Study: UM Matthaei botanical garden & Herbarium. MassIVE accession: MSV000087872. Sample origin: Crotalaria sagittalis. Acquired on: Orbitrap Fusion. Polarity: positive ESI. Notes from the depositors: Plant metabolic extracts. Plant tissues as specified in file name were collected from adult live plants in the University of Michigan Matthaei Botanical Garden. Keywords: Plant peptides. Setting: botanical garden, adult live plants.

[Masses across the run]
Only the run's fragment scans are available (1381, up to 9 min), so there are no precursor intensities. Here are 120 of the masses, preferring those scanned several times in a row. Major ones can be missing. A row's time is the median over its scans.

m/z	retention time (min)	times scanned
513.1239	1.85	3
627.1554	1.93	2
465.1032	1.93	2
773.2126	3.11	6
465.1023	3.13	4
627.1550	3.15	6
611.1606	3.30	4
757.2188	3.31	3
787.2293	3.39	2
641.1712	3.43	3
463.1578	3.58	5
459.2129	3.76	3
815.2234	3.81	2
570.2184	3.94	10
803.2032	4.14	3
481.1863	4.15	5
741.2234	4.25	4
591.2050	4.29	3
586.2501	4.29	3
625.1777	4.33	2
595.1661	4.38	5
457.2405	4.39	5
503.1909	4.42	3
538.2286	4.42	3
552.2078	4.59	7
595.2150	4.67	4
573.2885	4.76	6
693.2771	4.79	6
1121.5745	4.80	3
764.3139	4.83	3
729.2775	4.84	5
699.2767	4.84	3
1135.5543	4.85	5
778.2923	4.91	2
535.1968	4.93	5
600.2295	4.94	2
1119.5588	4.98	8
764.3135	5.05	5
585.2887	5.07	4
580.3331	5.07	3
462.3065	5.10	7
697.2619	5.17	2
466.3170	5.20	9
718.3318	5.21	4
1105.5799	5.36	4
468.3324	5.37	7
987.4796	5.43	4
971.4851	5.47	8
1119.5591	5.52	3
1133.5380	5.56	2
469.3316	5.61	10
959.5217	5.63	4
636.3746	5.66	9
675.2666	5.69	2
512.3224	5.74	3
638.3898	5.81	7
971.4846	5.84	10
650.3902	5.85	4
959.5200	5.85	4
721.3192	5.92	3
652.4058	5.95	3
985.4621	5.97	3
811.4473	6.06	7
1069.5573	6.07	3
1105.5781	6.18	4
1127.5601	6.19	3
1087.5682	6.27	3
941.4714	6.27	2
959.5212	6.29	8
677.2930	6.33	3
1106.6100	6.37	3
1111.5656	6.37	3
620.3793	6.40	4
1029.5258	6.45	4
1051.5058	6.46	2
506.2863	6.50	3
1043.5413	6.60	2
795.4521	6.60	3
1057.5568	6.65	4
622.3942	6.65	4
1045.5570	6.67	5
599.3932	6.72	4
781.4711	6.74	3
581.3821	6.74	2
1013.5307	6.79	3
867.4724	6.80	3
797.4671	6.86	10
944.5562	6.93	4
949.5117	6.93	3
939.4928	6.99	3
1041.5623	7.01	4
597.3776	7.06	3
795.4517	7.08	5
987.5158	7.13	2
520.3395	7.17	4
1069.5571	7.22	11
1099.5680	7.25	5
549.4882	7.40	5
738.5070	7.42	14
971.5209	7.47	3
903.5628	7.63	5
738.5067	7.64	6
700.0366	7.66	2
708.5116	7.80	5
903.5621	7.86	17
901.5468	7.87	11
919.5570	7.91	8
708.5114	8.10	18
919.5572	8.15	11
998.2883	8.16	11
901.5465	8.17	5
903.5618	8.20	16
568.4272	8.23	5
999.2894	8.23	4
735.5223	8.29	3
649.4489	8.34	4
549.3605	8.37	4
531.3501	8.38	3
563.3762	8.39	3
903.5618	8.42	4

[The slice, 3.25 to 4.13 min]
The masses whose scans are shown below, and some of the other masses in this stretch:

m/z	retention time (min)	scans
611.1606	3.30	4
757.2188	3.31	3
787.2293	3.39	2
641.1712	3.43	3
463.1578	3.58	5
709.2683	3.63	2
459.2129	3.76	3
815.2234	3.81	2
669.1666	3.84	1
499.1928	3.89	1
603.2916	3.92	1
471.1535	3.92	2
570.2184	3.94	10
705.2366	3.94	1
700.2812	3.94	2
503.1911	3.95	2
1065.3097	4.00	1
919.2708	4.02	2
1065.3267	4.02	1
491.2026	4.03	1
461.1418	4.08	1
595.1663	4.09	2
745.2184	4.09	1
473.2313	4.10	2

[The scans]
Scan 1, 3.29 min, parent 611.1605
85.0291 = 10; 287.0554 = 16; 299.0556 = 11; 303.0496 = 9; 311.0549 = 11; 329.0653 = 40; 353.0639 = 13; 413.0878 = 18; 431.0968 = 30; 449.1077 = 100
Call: Level 2: C27H30O16 | [M+H]+ | O=c1cc(-c2ccc(O)c(O)c2)oc2c(C3OC(CO)C(O)C(O)C3OC3OC(CO)C(O)C(O)C3O)c(O)cc(O)c12 Isomers are not excluded.

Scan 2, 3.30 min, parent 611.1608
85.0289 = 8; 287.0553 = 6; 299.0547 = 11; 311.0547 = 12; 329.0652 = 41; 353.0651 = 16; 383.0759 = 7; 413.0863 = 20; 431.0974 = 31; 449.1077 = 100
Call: Level 2: C27H30O16 | [M+H]+ | O=c1cc(-c2ccc(O)c(O)c2)oc2c(C3OC(CO)C(O)C(O)C3OC3OC(CO)C(O)C(O)C3O)c(O)cc(O)c12 Stereochemistry is not determined. Compound class: Flavonoids.

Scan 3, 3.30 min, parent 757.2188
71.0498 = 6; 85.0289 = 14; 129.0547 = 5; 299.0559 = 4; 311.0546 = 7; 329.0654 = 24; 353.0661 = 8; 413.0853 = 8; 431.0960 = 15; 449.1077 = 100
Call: The ion is C33H41O20+. Likely class: Flavonoids.

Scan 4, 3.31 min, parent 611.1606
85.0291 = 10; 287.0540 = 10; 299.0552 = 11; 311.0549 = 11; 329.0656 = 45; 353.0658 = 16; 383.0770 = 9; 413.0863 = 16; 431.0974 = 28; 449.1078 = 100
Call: C27H30O16, [M+H]+, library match (level 2). SMILES O=c1cc(-c2ccc(O)c(O)c2)oc2c(C3OC(CO)C(O)C(O)C3OC3OC(CO)C(O)C(O)C3O)c(O)cc(O)c12 Stereochemistry is not determined.

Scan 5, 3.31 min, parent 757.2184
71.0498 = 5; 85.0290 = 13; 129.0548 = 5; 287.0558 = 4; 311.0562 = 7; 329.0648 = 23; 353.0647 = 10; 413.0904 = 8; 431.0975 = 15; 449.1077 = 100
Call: The ion is C33H41O20+.

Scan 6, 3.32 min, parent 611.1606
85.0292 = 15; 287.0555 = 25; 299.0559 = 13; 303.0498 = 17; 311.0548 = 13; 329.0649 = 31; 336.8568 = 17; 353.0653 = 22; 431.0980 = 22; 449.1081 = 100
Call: Level 3: C27H30O16 | [M+H]+ | O=c1cc(-c2ccc(O)c(O)c2)oc2c(C3OC(CO)C(O)C(O)C3OC3OC(CO)C(O)C(O)C3O)c(O)cc(O)c12 or isomer

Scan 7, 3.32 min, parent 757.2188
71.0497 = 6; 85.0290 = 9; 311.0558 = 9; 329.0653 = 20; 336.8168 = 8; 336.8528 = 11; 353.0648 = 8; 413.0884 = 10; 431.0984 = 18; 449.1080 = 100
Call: The ion is C33H41O20+.

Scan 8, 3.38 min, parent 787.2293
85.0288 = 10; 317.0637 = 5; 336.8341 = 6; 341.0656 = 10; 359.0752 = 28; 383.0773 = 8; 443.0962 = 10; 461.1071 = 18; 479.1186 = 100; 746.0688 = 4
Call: C34H43O21+; most likely C34H42O21 as [M+H]+. No structure assigned. Likely class: Flavonoids.

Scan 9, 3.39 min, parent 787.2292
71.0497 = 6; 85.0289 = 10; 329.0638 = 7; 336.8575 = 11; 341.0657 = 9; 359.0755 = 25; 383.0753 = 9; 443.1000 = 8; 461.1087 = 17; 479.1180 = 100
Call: C34H43O21+; most likely C34H42O21 as [M+H]+. No structure assigned.

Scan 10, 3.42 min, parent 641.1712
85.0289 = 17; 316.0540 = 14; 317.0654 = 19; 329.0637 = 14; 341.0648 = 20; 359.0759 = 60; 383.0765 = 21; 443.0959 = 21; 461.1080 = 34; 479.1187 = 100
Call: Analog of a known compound (O=c1cc(-c2ccc(O)c(O)c2)oc2c(C3OC(CO)C(O)C(O)C3OC3OC(CO)C(O)C(O)C3O)c(O)cc(O)c12); mass difference +30.0106, +CH2O. Likely C28H32O17, observed as [M+H]+. The link is tentative.

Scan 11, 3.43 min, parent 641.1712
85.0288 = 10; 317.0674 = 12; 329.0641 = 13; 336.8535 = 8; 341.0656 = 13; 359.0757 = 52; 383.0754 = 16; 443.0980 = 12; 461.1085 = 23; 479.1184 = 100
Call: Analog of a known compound (O=c1cc(-c2ccc(O)c(O)c2)oc2c(C3OC(CO)C(O)C(O)C3OC3OC(CO)C(O)C(O)C3O)c(O)cc(O)c12); mass difference +30.0106, +CH2O. Likely C28H32O17, observed as [M+H]+. The formula is firmer than the structure.

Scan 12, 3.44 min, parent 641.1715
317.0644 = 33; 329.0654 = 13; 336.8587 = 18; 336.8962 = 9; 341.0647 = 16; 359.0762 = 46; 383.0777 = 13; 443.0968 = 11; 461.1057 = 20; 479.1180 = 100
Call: C28H33O17+; most likely C28H32O17 as [M+H]+. No structure assigned. Likely class: Flavonoids.

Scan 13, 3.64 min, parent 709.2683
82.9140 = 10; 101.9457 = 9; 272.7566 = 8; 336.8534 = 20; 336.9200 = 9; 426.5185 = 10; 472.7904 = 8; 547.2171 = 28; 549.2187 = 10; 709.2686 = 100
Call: Losses from the precursor: C6H10O5 to 547.2171. [M+Na]+ of C32H46O16; probably Secoisolariciresinol diglucoside, COc1cc(CC(COC2OC(CO)C(O)C(O)C2O)C(COC2OC(CO)C(O)C(O)C2O)Cc2ccc(O)c(OC)c2)ccc1O or a near isomer.

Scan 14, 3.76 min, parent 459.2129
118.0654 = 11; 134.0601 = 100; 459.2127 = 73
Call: The ion is C24H31N2O7+. A better scan would help confirm this.

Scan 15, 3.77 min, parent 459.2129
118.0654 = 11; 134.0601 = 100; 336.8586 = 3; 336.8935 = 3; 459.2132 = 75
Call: Ion formula probably C24H31N2O7+. A better scan would help confirm this.

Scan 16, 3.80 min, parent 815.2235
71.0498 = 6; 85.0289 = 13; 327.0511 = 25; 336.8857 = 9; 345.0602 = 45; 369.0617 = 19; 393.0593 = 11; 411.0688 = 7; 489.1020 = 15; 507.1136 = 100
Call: C35H43O22+; most likely C35H42O22 as [M+H]+. No structure assigned. Likely class: Flavonoids.

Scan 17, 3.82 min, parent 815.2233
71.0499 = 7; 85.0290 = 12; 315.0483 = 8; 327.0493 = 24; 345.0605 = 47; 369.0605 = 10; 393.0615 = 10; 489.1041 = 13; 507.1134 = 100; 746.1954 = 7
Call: C35H43O22+; most likely C35H42O22 as [M+H]+. No structure assigned. Likely class: Flavonoids.

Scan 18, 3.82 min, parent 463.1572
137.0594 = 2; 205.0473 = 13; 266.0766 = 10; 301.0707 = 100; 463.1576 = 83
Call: The ion is C21H28NaO10+. A better scan would help confirm this.

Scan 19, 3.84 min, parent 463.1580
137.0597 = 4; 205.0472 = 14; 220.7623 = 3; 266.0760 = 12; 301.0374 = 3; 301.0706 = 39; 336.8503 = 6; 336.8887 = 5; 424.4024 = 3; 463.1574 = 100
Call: The ion is C21H28NaO10+. A better scan would help confirm this.

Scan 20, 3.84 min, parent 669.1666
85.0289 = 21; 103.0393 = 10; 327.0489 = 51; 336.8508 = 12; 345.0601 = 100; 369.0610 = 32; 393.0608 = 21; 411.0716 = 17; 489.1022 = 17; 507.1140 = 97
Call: C29H33O18+; most likely C29H32O18 as [M+H]+. No structure assigned. Likely class: Flavonoids.
Ranked candidates for C29H32O18 [M+H]+: 0.18 CC(=O)OCC1OC(c2c(O)cc3oc(-c4cc(O)c(O)cc4O)cc(=O)c3c2O)C(OC2OC(CO)C(O)C(O)C2O)C(O)C1O (in silico); 0.82 other

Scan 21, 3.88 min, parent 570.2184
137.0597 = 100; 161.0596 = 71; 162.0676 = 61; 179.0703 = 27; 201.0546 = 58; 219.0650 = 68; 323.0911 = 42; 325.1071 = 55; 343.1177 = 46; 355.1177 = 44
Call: C26H36NO13+; most likely C26H32O13 as [M+NH4]+. No structure assigned.
Ranked candidates for C26H32O13 [M+NH4]+: 0.08 COc1cc(C=CC(=O)O)ccc1OC(CO)C(O)c1ccc(OC2OC(CO)C(O)C(O)C2O)c(OC)c1; 0.05 COc1cc(C(OC2OC(CO)C(O)C(O)C2O)C(CO)Oc2ccc(C=CC(=O)O)cc2OC)ccc1O (in silico); 0.87 other

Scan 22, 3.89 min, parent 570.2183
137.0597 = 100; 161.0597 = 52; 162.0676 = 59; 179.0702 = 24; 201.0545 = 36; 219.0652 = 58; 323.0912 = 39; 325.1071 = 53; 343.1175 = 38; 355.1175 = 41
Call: C26H36NO13+; most likely C26H32O13 as [M+NH4]+. No structure assigned.
Ranked candidates for C26H32O13 [M+NH4]+: 0.08 COc1cc(C=CC(=O)O)ccc1OC(CO)C(O)c1ccc(OC2OC(CO)C(O)C(O)C2O)c(OC)c1; 0.05 COc1cc(C(OC2OC(CO)C(O)C(O)C2O)C(CO)Oc2ccc(C=CC(=O)O)cc2OC)ccc1O (in silico); 0.87 other

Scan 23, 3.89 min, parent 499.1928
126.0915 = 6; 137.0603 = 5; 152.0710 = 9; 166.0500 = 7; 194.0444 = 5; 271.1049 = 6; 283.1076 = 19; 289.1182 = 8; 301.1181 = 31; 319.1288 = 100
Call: Losses from the precursor: C6H12O6 to 319.1288. C22H31N2O11+; most likely C22H30N2O11 as [M+H]+. No structure assigned.

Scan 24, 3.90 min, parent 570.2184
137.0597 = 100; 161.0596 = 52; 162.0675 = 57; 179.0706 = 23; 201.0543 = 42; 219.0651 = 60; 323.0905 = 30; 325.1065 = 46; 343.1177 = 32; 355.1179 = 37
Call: C26H36NO13+; most likely C26H32O13 as [M+NH4]+. No structure assigned.
Ranked candidates for C26H32O13 [M+NH4]+: 0.08 COc1cc(C=CC(=O)O)ccc1OC(CO)C(O)c1ccc(OC2OC(CO)C(O)C(O)C2O)c(OC)c1; 0.05 COc1cc(C(OC2OC(CO)C(O)C(O)C2O)C(CO)Oc2ccc(C=CC(=O)O)cc2OC)ccc1O (in silico); 0.87 other

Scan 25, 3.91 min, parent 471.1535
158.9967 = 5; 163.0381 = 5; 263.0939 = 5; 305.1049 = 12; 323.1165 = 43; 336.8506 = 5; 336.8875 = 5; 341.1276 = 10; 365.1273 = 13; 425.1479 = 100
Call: Losses from the precursor: CH2O2 to 425.1479. Tentative formulas, best first: C18H31O12S+ 0.42; C19H27N4O8S+ 0.10. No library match.

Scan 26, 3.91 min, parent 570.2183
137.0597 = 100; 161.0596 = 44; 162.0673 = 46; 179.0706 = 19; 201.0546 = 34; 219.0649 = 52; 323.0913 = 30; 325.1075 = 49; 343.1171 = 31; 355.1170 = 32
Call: C26H36NO13+; most likely C26H32O13 as [M+NH4]+. No structure assigned.
Ranked candidates for C26H32O13 [M+NH4]+: 0.08 COc1cc(C=CC(=O)O)ccc1OC(CO)C(O)c1ccc(OC2OC(CO)C(O)C(O)C2O)c(OC)c1; 0.05 COc1cc(C(OC2OC(CO)C(O)C(O)C2O)C(CO)Oc2ccc(C=CC(=O)O)cc2OC)ccc1O (in silico); 0.87 other

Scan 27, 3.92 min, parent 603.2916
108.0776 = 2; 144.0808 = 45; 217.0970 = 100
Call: Ion formula probably C29H45O13+. What was isolated is the M+2 isotope of that ion.

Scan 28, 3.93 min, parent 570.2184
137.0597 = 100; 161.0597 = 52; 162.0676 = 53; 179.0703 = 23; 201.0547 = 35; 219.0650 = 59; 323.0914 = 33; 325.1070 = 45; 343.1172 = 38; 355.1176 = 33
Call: C26H36NO13+; most likely C26H32O13 as [M+NH4]+. No structure assigned.
Ranked candidates for C26H32O13 [M+NH4]+: 0.08 COc1cc(C=CC(=O)O)ccc1OC(CO)C(O)c1ccc(OC2OC(CO)C(O)C(O)C2O)c(OC)c1; 0.05 COc1cc(C(OC2OC(CO)C(O)C(O)C2O)C(CO)Oc2ccc(C=CC(=O)O)cc2OC)ccc1O (in silico); 0.87 other

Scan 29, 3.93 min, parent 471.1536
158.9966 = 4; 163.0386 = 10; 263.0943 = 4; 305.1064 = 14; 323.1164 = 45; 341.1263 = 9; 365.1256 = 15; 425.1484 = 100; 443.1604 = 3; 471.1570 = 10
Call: Losses from the precursor: CH2O2 to 425.1484. Tentative formulas, best first: C18H31O12S+ 0.85; C27H23N2O6+ 0.09. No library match.

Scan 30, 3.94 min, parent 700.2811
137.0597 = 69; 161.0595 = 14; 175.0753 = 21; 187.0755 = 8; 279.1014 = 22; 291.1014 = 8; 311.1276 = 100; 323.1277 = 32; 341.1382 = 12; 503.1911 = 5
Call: [M+NH4]+ of C32H42O16; a weak lead is COc1cc(C2Oc3c(OC)cc(C=CCOC4OC(CO)C(O)C(O)C4O)cc3C2CO)ccc1OC1OC(CO)C(O)C(O)C1O or something close to it. Likely class: 2-arylbenzofuran flavonoids.

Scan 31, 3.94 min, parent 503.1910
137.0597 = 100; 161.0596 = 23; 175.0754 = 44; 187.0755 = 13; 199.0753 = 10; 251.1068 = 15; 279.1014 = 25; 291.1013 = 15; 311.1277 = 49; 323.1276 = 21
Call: The ion is C26H31O10+.

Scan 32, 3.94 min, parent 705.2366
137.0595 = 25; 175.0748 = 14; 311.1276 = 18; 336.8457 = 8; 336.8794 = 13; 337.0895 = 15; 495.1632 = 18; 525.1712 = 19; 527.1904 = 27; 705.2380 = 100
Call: Comes out with scan 30, and the two masses fit one molecule, C32H42O16, as [M+NH4]+ there and [M+Na]+ here. [M+Na]+ of C32H42O16; a weak lead is COc1cc(C2Oc3c(OC)cc(C=CCOC4OC(CO)C(O)C(O)C4O)cc3C2CO)ccc1OC1OC(CO)C(O)C(O)C1O or something close to it. Likely class: 2-arylbenzofuran flavonoids.
Ranked candidates for C32H42O16 [M+Na]+: 0.17 COc1cc(C2Oc3c(OC)cc(C=CCOC4OC(CO)C(O)C(O)C4O)cc3C2CO)ccc1OC1OC(CO)C(O)C(O)C1O; 0.05 COc1ccc(C2Oc3c(OC)cc(C=CCOC4OC(CO)C(O)C(O)C4O)cc3C2CO)cc1OC1OC(CO)C(O)C(O)C1O; 0.03 COc1cc(C2Oc3c(OC)cc(C=CCOC4OC(CO)C(O)C(O)C4O)cc3C2COC2OC(CO)C(O)C(O)C2O)ccc1O (in silico); 0.75 other

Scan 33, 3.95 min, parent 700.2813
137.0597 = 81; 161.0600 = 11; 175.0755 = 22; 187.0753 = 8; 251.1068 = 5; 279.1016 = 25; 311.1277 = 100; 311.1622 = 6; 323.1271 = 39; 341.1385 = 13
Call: [M+NH4]+ of C32H42O16; a weak lead is COc1cc(C2Oc3c(OC)cc(C=CCOC4OC(CO)C(O)C(O)C4O)cc3C2CO)ccc1OC1OC(CO)C(O)C(O)C1O or something close to it.

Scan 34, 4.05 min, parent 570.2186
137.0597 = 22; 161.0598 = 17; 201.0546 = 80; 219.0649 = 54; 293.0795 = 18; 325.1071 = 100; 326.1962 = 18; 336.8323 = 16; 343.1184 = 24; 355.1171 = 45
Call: C26H36NO13+; most likely C26H32O13 as [M+NH4]+. No structure assigned.
Ranked candidates for C26H32O13 [M+NH4]+: 0.08 COc1cc(C=CC(=O)O)ccc1OC(CO)C(O)c1ccc(OC2OC(CO)C(O)C(O)C2O)c(OC)c1; 0.05 COc1cc(C(OC2OC(CO)C(O)C(O)C2O)C(CO)Oc2ccc(C=CC(=O)O)cc2OC)ccc1O (in silico); 0.87 other

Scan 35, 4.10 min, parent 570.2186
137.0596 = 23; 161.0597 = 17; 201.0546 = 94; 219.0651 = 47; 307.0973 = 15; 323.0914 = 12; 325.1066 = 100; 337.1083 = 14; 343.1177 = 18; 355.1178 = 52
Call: C26H36NO13+; most likely C26H32O13 as [M+NH4]+. No structure assigned.
Ranked candidates for C26H32O13 [M+NH4]+: 0.08 COc1cc(C=CC(=O)O)ccc1OC(CO)C(O)c1ccc(OC2OC(CO)C(O)C(O)C2O)c(OC)c1; 0.05 COc1cc(C(OC2OC(CO)C(O)C(O)C2O)C(CO)Oc2ccc(C=CC(=O)O)cc2OC)ccc1O (in silico); 0.87 other

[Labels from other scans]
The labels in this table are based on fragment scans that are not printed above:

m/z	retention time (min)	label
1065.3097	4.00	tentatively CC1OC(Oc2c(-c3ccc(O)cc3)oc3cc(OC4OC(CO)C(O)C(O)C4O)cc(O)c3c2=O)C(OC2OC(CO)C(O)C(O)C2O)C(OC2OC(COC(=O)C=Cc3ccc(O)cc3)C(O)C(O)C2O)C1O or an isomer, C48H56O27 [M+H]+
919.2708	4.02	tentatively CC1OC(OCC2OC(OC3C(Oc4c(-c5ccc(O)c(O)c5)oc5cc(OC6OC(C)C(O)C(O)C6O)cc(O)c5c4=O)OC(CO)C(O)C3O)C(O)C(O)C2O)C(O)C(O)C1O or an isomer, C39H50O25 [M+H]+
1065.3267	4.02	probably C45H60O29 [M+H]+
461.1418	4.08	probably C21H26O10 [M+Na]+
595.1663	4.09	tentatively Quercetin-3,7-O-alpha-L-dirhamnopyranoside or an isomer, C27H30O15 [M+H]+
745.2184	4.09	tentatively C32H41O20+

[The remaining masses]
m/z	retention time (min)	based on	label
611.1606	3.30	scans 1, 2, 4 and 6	putatively O=c1cc(-c2ccc(O)c(O)c2)oc2c(C3OC(CO)C(O)C(O)C3OC3OC(CO)C(O)C(O)C3O)c(O)cc(O)c12 or an isomer, C27H30O16 [M+H]+
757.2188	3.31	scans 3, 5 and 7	C33H41O20+
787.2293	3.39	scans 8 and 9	probably C34H42O21 [M+H]+
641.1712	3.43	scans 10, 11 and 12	probably C28H32O17 [M+H]+
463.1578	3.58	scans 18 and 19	probably C21H28NaO10+
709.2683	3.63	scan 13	likely Secoisolariciresinol diglucoside or an isomer, C32H46O16 [M+Na]+
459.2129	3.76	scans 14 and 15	probably C24H31N2O7+
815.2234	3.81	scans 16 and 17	probably C35H42O22 [M+H]+
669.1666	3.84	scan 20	probably C29H32O18 [M+H]+
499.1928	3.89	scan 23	probably C22H30N2O11 [M+H]+
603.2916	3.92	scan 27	perhaps an isotope peak of C29H45O13+
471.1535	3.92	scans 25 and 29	unknown
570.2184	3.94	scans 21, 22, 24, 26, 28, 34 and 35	probably C26H32O13 [M+NH4]+
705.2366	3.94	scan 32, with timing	probably [M+Na]+ of the molecule that gives 700.2812 (C32H42O16)
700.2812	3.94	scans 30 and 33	tentatively COc1cc(C2Oc3c(OC)cc(C=CCOC4OC(CO)C(O)C(O)C4O)cc3C2CO)ccc1OC1OC(CO)C(O)C(O)C1O or an isomer, C32H42O16 [M+NH4]+
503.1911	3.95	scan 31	C26H31O10+
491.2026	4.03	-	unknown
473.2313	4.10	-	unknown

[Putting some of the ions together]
- At 3.94 min, 2 masses probably come from one molecule, tentatively COc1cc(C2Oc3c(OC)cc(C=CCOC4OC(CO)C(O)C(O)C4O)cc3C2CO)ccc1OC1OC(CO)C(O)C(O)C1O or an isomer (C32H42O16): 700.2812 [M+NH4]+ and 705.2366 [M+Na]+.